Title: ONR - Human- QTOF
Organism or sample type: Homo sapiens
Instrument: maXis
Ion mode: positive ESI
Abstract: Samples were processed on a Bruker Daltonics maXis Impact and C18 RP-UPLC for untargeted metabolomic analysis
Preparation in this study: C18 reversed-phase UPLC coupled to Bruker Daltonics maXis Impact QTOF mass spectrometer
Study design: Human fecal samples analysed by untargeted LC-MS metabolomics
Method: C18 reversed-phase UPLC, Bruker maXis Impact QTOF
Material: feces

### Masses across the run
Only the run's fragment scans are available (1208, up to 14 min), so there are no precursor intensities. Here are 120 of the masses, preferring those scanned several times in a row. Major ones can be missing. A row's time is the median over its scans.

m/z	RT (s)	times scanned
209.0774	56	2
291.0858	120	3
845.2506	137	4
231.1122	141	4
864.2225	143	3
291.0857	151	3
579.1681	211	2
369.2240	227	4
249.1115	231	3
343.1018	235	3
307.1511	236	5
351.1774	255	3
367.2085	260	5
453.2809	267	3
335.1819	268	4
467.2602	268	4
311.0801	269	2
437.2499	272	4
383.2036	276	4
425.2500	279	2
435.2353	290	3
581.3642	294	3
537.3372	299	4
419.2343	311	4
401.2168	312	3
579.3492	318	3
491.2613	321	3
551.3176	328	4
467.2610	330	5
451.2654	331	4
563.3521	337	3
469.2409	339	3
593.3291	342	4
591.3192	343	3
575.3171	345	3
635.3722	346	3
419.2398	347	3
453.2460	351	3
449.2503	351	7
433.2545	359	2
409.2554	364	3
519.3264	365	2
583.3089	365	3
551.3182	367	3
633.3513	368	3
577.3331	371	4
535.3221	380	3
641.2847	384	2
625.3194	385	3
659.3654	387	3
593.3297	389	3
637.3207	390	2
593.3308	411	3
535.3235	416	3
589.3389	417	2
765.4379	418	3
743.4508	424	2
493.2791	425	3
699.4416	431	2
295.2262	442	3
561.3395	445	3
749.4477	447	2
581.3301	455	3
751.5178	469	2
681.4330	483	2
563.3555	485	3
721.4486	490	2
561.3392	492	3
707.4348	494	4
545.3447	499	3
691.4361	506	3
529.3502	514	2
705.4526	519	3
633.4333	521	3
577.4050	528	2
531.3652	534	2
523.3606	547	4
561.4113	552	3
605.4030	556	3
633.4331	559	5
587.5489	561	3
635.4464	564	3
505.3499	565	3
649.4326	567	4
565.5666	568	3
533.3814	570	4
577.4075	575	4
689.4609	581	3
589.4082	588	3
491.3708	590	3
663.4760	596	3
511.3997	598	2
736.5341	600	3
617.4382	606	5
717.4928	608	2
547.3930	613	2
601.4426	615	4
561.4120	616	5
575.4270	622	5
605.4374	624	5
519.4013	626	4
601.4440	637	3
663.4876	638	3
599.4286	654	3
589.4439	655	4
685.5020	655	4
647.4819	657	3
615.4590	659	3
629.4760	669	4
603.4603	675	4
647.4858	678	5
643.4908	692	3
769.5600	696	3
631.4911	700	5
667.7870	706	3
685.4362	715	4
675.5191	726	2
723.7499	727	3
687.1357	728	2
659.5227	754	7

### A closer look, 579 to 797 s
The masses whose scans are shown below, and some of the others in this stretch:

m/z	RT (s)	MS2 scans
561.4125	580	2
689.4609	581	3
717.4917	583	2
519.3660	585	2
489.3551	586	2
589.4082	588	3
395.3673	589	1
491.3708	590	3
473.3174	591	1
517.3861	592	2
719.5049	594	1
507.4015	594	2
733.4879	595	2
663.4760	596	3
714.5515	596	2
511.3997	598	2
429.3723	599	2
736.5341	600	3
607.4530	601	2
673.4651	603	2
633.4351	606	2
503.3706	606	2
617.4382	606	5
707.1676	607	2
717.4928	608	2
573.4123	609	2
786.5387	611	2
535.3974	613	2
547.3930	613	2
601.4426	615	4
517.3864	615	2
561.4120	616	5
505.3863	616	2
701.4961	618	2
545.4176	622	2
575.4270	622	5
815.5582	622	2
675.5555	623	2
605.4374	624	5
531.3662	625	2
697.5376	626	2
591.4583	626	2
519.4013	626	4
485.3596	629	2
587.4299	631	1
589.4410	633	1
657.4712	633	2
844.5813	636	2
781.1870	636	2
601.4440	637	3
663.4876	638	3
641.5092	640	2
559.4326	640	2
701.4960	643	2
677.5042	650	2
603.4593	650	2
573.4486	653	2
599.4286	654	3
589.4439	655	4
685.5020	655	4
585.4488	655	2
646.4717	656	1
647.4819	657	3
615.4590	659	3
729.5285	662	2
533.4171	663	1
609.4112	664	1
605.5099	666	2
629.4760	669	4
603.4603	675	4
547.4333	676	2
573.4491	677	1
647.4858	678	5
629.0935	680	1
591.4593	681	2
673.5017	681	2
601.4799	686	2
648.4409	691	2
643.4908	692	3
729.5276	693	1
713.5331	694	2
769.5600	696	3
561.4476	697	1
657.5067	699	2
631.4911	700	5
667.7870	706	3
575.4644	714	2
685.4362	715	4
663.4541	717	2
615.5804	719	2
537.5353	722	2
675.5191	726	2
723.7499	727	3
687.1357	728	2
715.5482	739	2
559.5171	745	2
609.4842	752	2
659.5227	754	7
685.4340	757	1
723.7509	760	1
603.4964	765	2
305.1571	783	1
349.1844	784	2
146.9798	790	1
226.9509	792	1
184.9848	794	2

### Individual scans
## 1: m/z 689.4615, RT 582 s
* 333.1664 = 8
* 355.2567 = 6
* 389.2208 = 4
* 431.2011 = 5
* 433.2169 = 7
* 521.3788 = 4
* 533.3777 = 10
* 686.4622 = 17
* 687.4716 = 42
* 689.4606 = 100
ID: No formula scored well. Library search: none.

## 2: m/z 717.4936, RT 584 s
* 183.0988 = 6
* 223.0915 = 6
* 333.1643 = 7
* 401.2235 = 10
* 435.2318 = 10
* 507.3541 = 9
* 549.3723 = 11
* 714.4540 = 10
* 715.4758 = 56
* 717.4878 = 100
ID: No formula scored well. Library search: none.

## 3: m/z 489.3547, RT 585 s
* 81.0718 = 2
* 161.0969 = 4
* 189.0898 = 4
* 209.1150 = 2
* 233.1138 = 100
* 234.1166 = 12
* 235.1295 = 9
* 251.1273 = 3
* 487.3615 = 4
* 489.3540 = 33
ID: C28H50NaO5+; most likely C28H50O5 as [M+Na]+. No structure assigned. (p = 0.86).
Assigned peaks: 489.3540 = precursor; 235.1295 = C12H20NaO3+; 233.1138 = C12H18NaO3+

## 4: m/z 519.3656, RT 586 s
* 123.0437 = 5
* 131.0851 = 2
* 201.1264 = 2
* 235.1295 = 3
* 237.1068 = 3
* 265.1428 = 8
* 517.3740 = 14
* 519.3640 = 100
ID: By mass alone: 131.0851 C10H11+, 123.0437 C7H7O2+. No formula scored well. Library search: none.

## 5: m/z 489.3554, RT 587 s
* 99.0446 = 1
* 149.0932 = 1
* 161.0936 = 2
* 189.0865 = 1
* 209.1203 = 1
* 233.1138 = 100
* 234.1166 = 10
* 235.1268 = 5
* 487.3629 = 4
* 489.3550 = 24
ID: C28H50NaO5+; most likely C28H50O5 as [M+Na]+. No structure assigned. (p = 0.87).
Assigned peaks: 489.3550 = precursor; 233.1138 = C12H18NaO3+

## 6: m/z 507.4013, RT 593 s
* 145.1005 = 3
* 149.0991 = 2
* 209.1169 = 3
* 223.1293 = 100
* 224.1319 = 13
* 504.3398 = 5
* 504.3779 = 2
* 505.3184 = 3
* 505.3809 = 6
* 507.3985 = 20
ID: C29H56NaO5+; most likely C29H56O5 as [M+Na]+. No structure assigned. (p = 0.83).
Assigned peaks: 507.3985 = precursor; 223.1293 = C11H20NaO3+

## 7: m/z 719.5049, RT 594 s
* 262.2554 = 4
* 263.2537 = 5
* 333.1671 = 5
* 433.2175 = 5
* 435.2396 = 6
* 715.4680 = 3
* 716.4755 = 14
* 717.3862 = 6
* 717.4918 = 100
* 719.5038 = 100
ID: Best ion formula, uncertain: C40H72NaO9+. This ion alone may not settle the call.

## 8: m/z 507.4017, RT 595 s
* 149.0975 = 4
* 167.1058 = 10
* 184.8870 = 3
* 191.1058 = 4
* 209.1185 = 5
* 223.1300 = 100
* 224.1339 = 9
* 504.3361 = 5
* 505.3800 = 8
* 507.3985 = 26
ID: C29H56NaO5+; most likely C29H56O5 as [M+Na]+. No structure assigned. (p = 0.82).
Assigned peaks: 507.3985 = precursor; 223.1300 = C11H20NaO3+; 167.1058 = C10H15O2+

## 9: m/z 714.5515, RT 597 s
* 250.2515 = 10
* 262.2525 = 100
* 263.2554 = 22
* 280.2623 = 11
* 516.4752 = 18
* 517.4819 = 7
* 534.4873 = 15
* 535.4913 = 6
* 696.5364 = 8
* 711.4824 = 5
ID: Tentatively the lipid HexCer 34:2;O3 (C40H75NO9, [M+H]+). (p = 0.52).
Assigned peaks: 696.5364 = C40H74NO8+ (H2O lost); 534.4873 = C34H64NO3+; 517.4819 = C31H65O5+; 516.4752 = C34H62NO2+; 280.2623 = C18H34NO+; 262.2525 = C18H32N+; 250.2515 = C17H32N+

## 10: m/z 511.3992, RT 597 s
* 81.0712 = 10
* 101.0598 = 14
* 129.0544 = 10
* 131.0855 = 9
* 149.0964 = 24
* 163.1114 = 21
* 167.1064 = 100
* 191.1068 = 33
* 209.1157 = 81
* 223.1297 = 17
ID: By mass alone: 167.1064 C10H15O2+, 163.1114 C11H15O+, 131.0855 C10H11+, 129.0544 C6H9O3+, 101.0598 C5H9O2+. No formula scored well. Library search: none.

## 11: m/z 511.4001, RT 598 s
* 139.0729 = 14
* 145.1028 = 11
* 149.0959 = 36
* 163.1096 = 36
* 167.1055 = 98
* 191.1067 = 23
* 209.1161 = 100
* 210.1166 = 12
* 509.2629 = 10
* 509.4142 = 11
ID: By mass alone: 149.0959 C10H13O+. No formula scored well. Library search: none.

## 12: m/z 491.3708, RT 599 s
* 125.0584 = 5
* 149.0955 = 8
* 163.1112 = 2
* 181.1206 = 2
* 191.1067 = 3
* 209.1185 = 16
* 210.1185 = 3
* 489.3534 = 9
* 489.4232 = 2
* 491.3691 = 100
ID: Best ion formula, uncertain: C30H51O5+. This scan alone may not settle the call.

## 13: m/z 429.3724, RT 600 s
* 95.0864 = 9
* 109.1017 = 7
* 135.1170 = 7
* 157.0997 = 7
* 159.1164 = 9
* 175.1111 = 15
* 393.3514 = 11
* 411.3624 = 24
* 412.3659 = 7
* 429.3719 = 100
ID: C29H49O2+; most likely C29H48O2 as [M+H]+. No structure assigned. (p = 0.79).
Ranked candidates for C29H48O2 [M+H]+: CCC(CCC(C)C1CCC2C3C(=O)C=C4CC(O)CCC4(C)C3CCC12C)C(C)C 12%; CCC(CCC(C)C1CCC2C3C(C=O)=C4CC(O)CCC4(C)C3CCC12C)C(C)C 8%; Stigmastane-3,6-dione, CCC(CCC(C)C1CCC2C3CC(=O)C4CC(=O)CCC4(C)C3CCC12C)C(C)C 4%; something else 76%
Assigned peaks: 429.3719 = precursor; 411.3624 = C29H47O+ (H2O lost); 393.3514 = C29H45+ (2 H2O lost); 175.1111 = C12H15O+; 159.1164 = C12H15+; 157.0997 = C12H13+; 135.1170 = C10H15+; 109.1017 = C8H13+

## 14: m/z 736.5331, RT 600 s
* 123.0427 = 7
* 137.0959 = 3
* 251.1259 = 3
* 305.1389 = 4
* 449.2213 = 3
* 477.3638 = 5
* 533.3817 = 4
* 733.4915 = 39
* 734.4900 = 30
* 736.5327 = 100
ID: Elutes with scan 9, and together they fit one molecule, C40H75NO9, as [M+H]+ there and [M+Na]+ here. The ion is then C40H75NNaO9+.

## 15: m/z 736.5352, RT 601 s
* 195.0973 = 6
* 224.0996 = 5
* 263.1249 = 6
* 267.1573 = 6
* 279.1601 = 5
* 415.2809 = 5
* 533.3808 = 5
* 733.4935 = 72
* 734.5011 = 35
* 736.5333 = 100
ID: Appears at about the same time as scan 9, and together they fit one molecule, C40H75NO9, as [M+H]+ there and [M+Na]+ here. So this ion is probably C40H75NNaO9+.

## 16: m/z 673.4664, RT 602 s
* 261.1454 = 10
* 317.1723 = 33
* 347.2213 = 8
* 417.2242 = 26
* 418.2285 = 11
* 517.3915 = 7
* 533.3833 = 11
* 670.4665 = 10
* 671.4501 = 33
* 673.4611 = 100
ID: No formula scored well. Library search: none.

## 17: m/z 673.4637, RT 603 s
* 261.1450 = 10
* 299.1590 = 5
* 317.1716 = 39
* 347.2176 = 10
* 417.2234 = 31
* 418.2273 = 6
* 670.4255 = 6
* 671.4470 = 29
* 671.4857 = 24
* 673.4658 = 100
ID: Best ion formula, uncertain: C38H66NaO8+. (p = 0.60).
Assigned peaks: 673.4658 = precursor; 417.2234 = C22H34NaO6+; 347.2176 = C19H32NaO4+; 317.1716 = C17H26NaO4+; 261.1450 = C14H22NaO3+

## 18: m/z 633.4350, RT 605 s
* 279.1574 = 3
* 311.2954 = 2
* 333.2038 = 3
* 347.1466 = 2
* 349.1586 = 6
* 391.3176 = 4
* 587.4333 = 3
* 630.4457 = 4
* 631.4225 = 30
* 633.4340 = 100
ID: Composition C37H61O8+; not identified further. This scan alone may not settle the call.

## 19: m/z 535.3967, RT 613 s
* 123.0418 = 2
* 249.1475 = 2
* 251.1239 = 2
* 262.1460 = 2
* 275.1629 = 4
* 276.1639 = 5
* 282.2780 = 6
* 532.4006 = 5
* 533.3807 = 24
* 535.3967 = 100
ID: Best ion formula, uncertain: C30H56NaO6+. This ion alone may not settle the call.

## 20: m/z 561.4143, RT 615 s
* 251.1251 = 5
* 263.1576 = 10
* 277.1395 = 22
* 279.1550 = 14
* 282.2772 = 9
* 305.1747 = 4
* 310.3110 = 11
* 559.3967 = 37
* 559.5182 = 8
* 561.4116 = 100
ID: No formula scored well. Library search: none.

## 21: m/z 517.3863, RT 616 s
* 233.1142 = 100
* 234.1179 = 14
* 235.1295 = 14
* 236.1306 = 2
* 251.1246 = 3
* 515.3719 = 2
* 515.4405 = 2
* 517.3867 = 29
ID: C30H54NaO5+; most likely C30H54O5 as [M+Na]+. No structure assigned. (p = 0.88).
Assigned peaks: 517.3867 = precursor; 235.1295 = C12H20NaO3+; 233.1142 = C12H18NaO3+

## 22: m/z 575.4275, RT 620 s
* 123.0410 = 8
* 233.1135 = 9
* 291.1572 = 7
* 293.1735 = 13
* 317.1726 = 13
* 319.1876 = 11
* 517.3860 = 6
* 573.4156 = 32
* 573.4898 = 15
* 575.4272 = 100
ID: No formula scored well. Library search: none.

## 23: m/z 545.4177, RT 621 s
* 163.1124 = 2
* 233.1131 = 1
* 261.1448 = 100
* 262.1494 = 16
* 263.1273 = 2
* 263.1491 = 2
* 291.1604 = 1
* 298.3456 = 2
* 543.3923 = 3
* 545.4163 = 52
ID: C32H58NaO5+; most likely C32H58O5 as [M+Na]+. No structure assigned. (p = 0.88).
Ranked candidates for C32H58O5 [M+Na]+: CCCCCCCCCCCCCCCCCC(=O)OC1CCC(C)C23OC(C)C(CC(O)C12C)C3O (in silico) 4%; CCCCCCCCCCCCCCCCCC(=O)OC1CCC(O)C2CC(=O)OC(C)CCCCC12 (in silico) 3%; CCCCCCCCCCCCCCCCCOC1OC2OC3(C)CCC4C(C)CCC(C1C)C24OO3 (in silico) 3%; something else 90%
Assigned peaks: 545.4163 = precursor; 261.1448 = C14H22NaO3+

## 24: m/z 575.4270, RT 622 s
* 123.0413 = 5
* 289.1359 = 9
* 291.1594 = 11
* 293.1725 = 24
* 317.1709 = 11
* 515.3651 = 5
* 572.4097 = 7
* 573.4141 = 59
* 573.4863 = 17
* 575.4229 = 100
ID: No formula scored well. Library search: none.

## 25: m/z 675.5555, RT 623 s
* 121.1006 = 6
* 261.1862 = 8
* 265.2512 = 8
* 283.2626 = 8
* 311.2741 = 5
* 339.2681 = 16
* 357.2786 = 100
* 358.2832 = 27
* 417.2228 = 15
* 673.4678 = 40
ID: Composition C42H75O6+; not identified further. This scan alone may not settle the call. (p = 0.92).
Assigned peaks: 357.2786 = C24H37O2+; 339.2681 = C24H35O+; 283.2626 = C18H35O2+; 265.2512 = C18H33O+; 121.1006 = C9H13+

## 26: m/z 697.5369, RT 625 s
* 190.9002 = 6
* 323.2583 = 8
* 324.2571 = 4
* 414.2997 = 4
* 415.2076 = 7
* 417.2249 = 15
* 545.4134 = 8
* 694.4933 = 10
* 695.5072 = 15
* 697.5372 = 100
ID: Best ion formula, uncertain: C42H74NaO6+. This scan alone may not settle the call.

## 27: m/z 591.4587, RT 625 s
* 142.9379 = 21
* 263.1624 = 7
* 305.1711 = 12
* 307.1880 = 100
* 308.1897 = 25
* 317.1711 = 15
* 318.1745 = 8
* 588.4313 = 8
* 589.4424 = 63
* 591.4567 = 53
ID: Best ion formula, uncertain: C34H64NaO6+. (p = 0.65).
Assigned peaks: 591.4567 = precursor; 307.1880 = C16H28NaO4+; 305.1711 = C16H26NaO4+; 263.1624 = C16H23O3+

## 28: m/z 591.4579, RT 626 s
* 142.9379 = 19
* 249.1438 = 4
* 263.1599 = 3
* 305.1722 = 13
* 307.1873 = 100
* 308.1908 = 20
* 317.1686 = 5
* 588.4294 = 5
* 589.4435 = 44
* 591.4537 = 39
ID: Best ion formula, uncertain: C34H64NaO6+. (p = 0.65).
Assigned peaks: 591.4537 = precursor; 307.1873 = C16H28NaO4+; 305.1722 = C16H26NaO4+

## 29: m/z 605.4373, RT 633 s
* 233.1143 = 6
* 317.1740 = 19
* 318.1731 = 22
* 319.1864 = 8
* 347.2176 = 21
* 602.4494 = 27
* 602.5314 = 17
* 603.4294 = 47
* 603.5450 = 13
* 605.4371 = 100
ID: No formula scored well. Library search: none.

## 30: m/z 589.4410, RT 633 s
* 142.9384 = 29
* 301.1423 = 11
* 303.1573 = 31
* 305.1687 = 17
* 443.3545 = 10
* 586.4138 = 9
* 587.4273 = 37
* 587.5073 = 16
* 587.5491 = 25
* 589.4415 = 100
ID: No formula scored well. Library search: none.

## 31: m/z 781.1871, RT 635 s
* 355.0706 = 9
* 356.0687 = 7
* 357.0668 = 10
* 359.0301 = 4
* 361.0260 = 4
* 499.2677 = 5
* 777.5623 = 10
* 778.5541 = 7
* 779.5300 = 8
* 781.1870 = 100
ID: Reads as siloxane background ion. This scan alone may not settle the call. (p = 0.93)

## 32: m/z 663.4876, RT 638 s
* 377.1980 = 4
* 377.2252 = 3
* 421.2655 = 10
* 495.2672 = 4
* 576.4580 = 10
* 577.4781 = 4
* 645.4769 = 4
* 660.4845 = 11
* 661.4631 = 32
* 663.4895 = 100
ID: Best ion formula, uncertain: C36H68N2NaO7+. This scan alone may not settle the call.

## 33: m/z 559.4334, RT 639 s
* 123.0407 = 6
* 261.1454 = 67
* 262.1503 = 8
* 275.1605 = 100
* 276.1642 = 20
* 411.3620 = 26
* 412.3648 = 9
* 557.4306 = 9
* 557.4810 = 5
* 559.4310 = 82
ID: Best ion formula, uncertain: C33H60NaO5+. This scan alone may not settle the call. (p = 0.76).
Assigned peaks: 559.4310 = precursor; 275.1605 = C15H24NaO3+; 261.1454 = C14H22NaO3+; 123.0407 = C5H8NaO2+

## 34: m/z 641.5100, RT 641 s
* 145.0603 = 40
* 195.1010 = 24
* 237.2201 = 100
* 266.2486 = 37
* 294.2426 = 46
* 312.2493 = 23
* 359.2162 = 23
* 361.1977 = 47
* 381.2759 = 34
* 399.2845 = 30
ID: Best ion formula, uncertain: C36H69N2O7+. This scan alone may not settle the call. (p = 0.73).
Ranked candidates for C36H68N2O7 [M+H]+: Topostin D (D640), CCCCCCCCCCCCCC(CC(=O)NCC(=O)NC(CO)C(=O)O)OC(=O)CCCCCCCCCCCC(C)C 13%; CC(C)CCCCCCCCCCCC(=O)OC(CCCCCCCCCCC(C)C)CC(=O)NCC(=O)NC(CO)C(=O)O 13%; NAGlySer 15:0/16:0, CCCCCCCCCCCCCCC(=O)OC(CCCCCCCC)CCCCCCC(=O)NCC(=O)NC(CO)C(=O)O 8%; something else 66%
Assigned peaks: 399.2845 = C21H39N2O5+; 359.2162 = C17H31N2O6+; 294.2426 = C18H32NO2+; 237.2201 = C16H29O+; 195.1010 = C11H15O3+; 145.0603 = C5H9N2O3+

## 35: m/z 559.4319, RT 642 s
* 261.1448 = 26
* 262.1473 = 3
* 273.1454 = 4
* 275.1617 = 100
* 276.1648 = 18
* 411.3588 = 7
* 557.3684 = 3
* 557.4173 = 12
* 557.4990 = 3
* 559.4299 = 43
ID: Best ion formula, uncertain: C33H60NaO5+. (p = 0.77).
Assigned peaks: 559.4299 = precursor; 411.3588 = C27H48NaO+; 275.1617 = C15H24NaO3+; 261.1448 = C14H22NaO3+

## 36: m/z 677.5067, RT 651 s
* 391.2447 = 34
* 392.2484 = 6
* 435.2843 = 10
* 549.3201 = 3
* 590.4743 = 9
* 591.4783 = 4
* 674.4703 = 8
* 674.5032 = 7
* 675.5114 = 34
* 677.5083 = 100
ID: Composition C37H70N2NaO7+; not identified further. This scan alone may not settle the call.

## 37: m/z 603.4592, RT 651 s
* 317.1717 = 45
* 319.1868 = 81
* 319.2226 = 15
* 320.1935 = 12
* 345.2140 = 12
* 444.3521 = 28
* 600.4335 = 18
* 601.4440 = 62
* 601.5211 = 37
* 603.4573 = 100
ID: Best ion formula, uncertain: C35H64NaO6+.

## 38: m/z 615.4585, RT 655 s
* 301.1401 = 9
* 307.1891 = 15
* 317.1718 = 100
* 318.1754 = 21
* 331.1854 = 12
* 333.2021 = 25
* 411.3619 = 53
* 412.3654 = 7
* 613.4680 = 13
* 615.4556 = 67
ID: Best ion formula, uncertain: C36H64NaO6+. (p = 0.67).
Assigned peaks: 615.4556 = precursor; 411.3619 = C29H47O+; 333.2021 = C18H30NaO4+; 317.1718 = C17H26NaO4+; 307.1891 = C18H27O4+; 301.1401 = C16H22NaO4+

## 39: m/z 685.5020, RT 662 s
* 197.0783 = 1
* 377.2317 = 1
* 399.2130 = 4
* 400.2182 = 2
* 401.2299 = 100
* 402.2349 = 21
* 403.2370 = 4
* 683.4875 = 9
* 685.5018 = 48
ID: Best ion formula, uncertain: C40H70NaO7+. (p = 0.64).
Assigned peaks: 685.5018 = precursor; 401.2299 = C22H34NaO5+; 399.2130 = C22H32NaO5+

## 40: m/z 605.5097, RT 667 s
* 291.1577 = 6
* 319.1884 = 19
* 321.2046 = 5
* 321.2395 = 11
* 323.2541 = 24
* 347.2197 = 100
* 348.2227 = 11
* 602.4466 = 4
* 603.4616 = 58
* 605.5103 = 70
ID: Composition C36H70NaO5+; not identified further. This ion alone may not settle the call. Some main peaks are unassigned, so the spectrum may be mixed.

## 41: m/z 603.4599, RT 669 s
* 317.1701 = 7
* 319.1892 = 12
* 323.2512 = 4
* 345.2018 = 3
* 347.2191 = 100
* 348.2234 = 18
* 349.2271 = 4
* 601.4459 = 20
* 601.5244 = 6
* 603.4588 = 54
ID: Best ion formula, uncertain: C35H64NaO6+. This scan alone may not settle the call. (p = 0.64).
Assigned peaks: 603.4588 = precursor; 347.2191 = C19H32NaO4+; 319.1892 = C19H27O4+; 317.1701 = C17H26NaO4+

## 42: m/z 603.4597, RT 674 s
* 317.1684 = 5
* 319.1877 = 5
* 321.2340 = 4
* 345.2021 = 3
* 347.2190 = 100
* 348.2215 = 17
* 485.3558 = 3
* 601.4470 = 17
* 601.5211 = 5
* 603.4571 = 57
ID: Best ion formula, uncertain: C35H64NaO6+. This scan alone may not settle the call. (p = 0.71).
Assigned peaks: 603.4571 = precursor; 347.2190 = C19H32NaO4+; 319.1877 = C17H28NaO4+

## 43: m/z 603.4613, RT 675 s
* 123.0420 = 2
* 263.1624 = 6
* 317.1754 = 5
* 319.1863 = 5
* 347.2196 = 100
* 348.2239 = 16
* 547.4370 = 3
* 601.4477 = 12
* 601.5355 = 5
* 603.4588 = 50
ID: Best ion formula, uncertain: C35H64NaO6+. This scan alone may not settle the call. (p = 0.63).
Assigned peaks: 603.4588 = precursor; 347.2196 = C19H32NaO4+; 319.1863 = C17H28NaO4+; 263.1624 = C16H23O3+

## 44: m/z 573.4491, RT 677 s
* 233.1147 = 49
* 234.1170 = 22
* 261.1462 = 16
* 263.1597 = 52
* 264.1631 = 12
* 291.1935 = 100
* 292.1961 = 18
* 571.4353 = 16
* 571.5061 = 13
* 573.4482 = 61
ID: Best ion formula, uncertain: C34H62NaO5+. This ion alone may not settle the call. (p = 0.53).
Assigned peaks: 573.4482 = precursor; 291.1935 = C18H27O3+; 261.1462 = C14H22NaO3+; 233.1147 = C12H18NaO3+

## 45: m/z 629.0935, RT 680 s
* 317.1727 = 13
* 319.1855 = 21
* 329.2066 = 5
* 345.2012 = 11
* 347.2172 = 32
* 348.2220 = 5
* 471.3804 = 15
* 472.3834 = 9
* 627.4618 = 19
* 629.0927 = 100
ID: No formula scored well. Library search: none.

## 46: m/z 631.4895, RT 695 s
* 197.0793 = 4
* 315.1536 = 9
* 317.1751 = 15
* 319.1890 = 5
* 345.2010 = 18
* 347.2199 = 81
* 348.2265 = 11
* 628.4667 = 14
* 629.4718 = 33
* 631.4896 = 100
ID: Best ion formula, uncertain: C37H68NaO6+. (p = 0.53).
Assigned peaks: 631.4896 = precursor; 347.2199 = C21H31O4+; 319.1890 = C19H27O4+; 197.0793 = C10H13O4+

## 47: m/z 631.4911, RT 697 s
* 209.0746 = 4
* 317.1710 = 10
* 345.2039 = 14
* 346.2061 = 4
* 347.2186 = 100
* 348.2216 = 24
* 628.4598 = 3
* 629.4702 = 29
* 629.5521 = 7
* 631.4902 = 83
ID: Best ion formula, uncertain: C37H68NaO6+. (p = 0.53).
Assigned peaks: 631.4902 = precursor; 347.2186 = C19H32NaO4+; 317.1710 = C17H26NaO4+

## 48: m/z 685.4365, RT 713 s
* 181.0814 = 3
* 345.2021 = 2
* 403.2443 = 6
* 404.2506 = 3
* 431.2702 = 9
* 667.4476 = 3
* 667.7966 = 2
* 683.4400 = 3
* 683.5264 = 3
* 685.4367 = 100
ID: Best ion formula, uncertain: C42H63NaO4P+. This ion alone may not settle the call.

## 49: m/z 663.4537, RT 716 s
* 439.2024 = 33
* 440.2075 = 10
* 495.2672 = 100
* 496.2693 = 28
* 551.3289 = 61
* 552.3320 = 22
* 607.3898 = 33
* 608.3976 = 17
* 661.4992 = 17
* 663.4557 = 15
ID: Tris(2,4-di-tert-butylphenyl)phosphate, C42H63O4P, [M+H]+, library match (level 2). SMILES CC(C)(C)c1ccc(OP(=O)(Oc2ccc(C(C)(C)C)cc2C(C)(C)C)Oc2ccc(C(C)(C)C)cc2C(C)(C)C)c(C(C)(C)C)c1. Belongs to Organic phosphoric acids and derivatives.
Assigned peaks: 663.4557 = precursor; 608.3976 = C38H57O4P+•; 607.3898 = C38H56O4P+ (C4H8 lost); 551.3289 = C34H48O4P+; 439.2024 = C26H32O4P+

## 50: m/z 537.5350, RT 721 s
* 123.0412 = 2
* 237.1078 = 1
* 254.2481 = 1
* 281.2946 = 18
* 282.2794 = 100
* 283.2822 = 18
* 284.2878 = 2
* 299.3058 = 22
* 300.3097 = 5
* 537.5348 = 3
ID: [M+H]+ of C34H68N2O2; a weak lead is N-[2-(hexadecanoylamino)ethyl]hexadecanamide, CCCCCCCCCCCCCCCC(=O)NCCNC(=O)CCCCCCCCCCCCCCC or something close to it. (p = 0.68). Class: Fatty Acyls.
Assigned peaks: 537.5348 = precursor; 299.3058 = C18H39N2O+; 282.2794 = C18H36NO+; 281.2946 = C18H37N2+

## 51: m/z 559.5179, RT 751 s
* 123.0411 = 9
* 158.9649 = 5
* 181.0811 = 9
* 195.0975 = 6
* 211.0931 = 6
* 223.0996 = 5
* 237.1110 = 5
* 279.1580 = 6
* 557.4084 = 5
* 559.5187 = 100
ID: Reads as inorganic or metal-containing ion. This scan alone may not settle the call. (p = 0.63)

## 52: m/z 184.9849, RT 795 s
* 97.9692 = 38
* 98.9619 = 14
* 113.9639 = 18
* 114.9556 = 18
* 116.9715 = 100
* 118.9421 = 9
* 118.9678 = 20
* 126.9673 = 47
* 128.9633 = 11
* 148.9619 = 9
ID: Reads as inorganic or metal-containing ion. (p = 0.80)

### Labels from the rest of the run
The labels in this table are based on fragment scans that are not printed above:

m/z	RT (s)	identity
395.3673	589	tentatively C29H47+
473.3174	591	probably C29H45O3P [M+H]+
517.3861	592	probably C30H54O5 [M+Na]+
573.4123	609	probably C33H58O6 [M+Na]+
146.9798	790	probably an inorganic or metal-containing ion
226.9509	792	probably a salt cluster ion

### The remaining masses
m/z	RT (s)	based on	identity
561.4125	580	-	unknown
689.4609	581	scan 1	unknown
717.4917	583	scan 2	unknown
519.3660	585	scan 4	unknown
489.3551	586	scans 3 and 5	probably C28H50O5 [M+Na]+
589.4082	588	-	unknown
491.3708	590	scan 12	tentatively C30H51O5+
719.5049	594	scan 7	tentatively C40H72NaO9+
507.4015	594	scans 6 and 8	probably C29H56O5 [M+Na]+
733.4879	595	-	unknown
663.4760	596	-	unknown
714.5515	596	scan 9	tentatively HexCer 34:2;O3, C40H75NO9 [M+H]+
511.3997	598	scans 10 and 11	unknown
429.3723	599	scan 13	probably C29H48O2 [M+H]+
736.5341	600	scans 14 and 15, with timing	probably [M+Na]+ of the molecule that gives 714.5515 (tentatively HexCer 34:2;O3)
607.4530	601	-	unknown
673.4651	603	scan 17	tentatively C38H66NaO8+
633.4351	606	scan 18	probably C37H61O8+
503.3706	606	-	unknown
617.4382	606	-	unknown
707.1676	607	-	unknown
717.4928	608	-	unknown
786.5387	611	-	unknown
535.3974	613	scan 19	tentatively C30H56NaO6+
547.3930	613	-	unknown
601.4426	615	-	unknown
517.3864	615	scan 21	probably C30H54O5 [M+Na]+
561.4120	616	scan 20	unknown
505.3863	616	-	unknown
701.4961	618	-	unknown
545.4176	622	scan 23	probably C32H58O5 [M+Na]+
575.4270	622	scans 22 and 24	unknown
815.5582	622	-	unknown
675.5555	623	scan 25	probably C42H75O6+
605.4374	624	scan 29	unknown
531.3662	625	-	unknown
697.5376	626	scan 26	tentatively C42H74NaO6+
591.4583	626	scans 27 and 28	tentatively C34H64NaO6+
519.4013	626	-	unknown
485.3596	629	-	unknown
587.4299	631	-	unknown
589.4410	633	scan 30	unknown
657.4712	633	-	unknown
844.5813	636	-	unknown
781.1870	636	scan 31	probably a siloxane background ion
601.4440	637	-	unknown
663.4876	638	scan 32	tentatively C36H68N2NaO7+
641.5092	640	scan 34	tentatively C36H69N2O7+
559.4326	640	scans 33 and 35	tentatively C33H60NaO5+
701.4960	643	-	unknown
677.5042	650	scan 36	probably C37H70N2NaO7+
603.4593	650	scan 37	tentatively C35H64NaO6+
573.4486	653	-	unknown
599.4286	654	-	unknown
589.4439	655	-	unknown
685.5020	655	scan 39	tentatively C40H70NaO7+
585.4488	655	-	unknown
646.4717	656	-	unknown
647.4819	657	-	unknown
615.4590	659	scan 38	tentatively C36H64NaO6+
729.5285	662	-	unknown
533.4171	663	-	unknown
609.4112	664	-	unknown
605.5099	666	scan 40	probably C36H70NaO5+ (the spectrum may be mixed)
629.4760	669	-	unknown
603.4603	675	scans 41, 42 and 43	tentatively C35H64NaO6+
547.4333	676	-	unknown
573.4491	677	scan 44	tentatively C34H62NaO5+
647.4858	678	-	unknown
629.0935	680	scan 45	unknown
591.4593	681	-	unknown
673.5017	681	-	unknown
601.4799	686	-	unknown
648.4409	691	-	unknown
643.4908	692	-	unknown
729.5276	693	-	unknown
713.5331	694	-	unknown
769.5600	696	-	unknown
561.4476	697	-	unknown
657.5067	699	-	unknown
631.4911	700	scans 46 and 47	tentatively C37H68NaO6+
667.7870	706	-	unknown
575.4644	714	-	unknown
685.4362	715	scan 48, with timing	probably [M+Na]+ of the molecule that gives 663.4541 (putatively Tris(2,4-di-tert-butylphenyl)phosphate), usually a lab contaminant
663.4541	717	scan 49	putatively Tris(2,4-di-tert-butylphenyl)phosphate, C42H63O4P [M+H]+, usually a lab contaminant
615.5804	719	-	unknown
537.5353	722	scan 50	tentatively N-[2-(hexadecanoylamino)ethyl]hexadecanamide or an isomer, C34H68N2O2 [M+H]+, usually a lab contaminant
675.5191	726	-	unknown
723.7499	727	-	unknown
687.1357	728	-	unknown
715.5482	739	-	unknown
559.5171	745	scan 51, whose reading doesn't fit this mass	unknown
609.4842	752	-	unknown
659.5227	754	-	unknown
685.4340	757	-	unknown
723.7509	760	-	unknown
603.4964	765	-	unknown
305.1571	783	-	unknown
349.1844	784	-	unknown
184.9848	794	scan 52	probably an inorganic or metal-containing ion

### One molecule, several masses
- At 596 s, 2 masses probably come from one molecule, tentatively HexCer 34:2;O3 (C40H75NO9): 714.5515 [M+H]+ and 736.5341 [M+Na]+.
- At 717 s, 2 masses probably come from one molecule, putatively Tris(2,4-di-tert-butylphenyl)phosphate (C42H63O4P), usually a lab contaminant: 663.4541 [M+H]+ and 685.4362 [M+Na]+.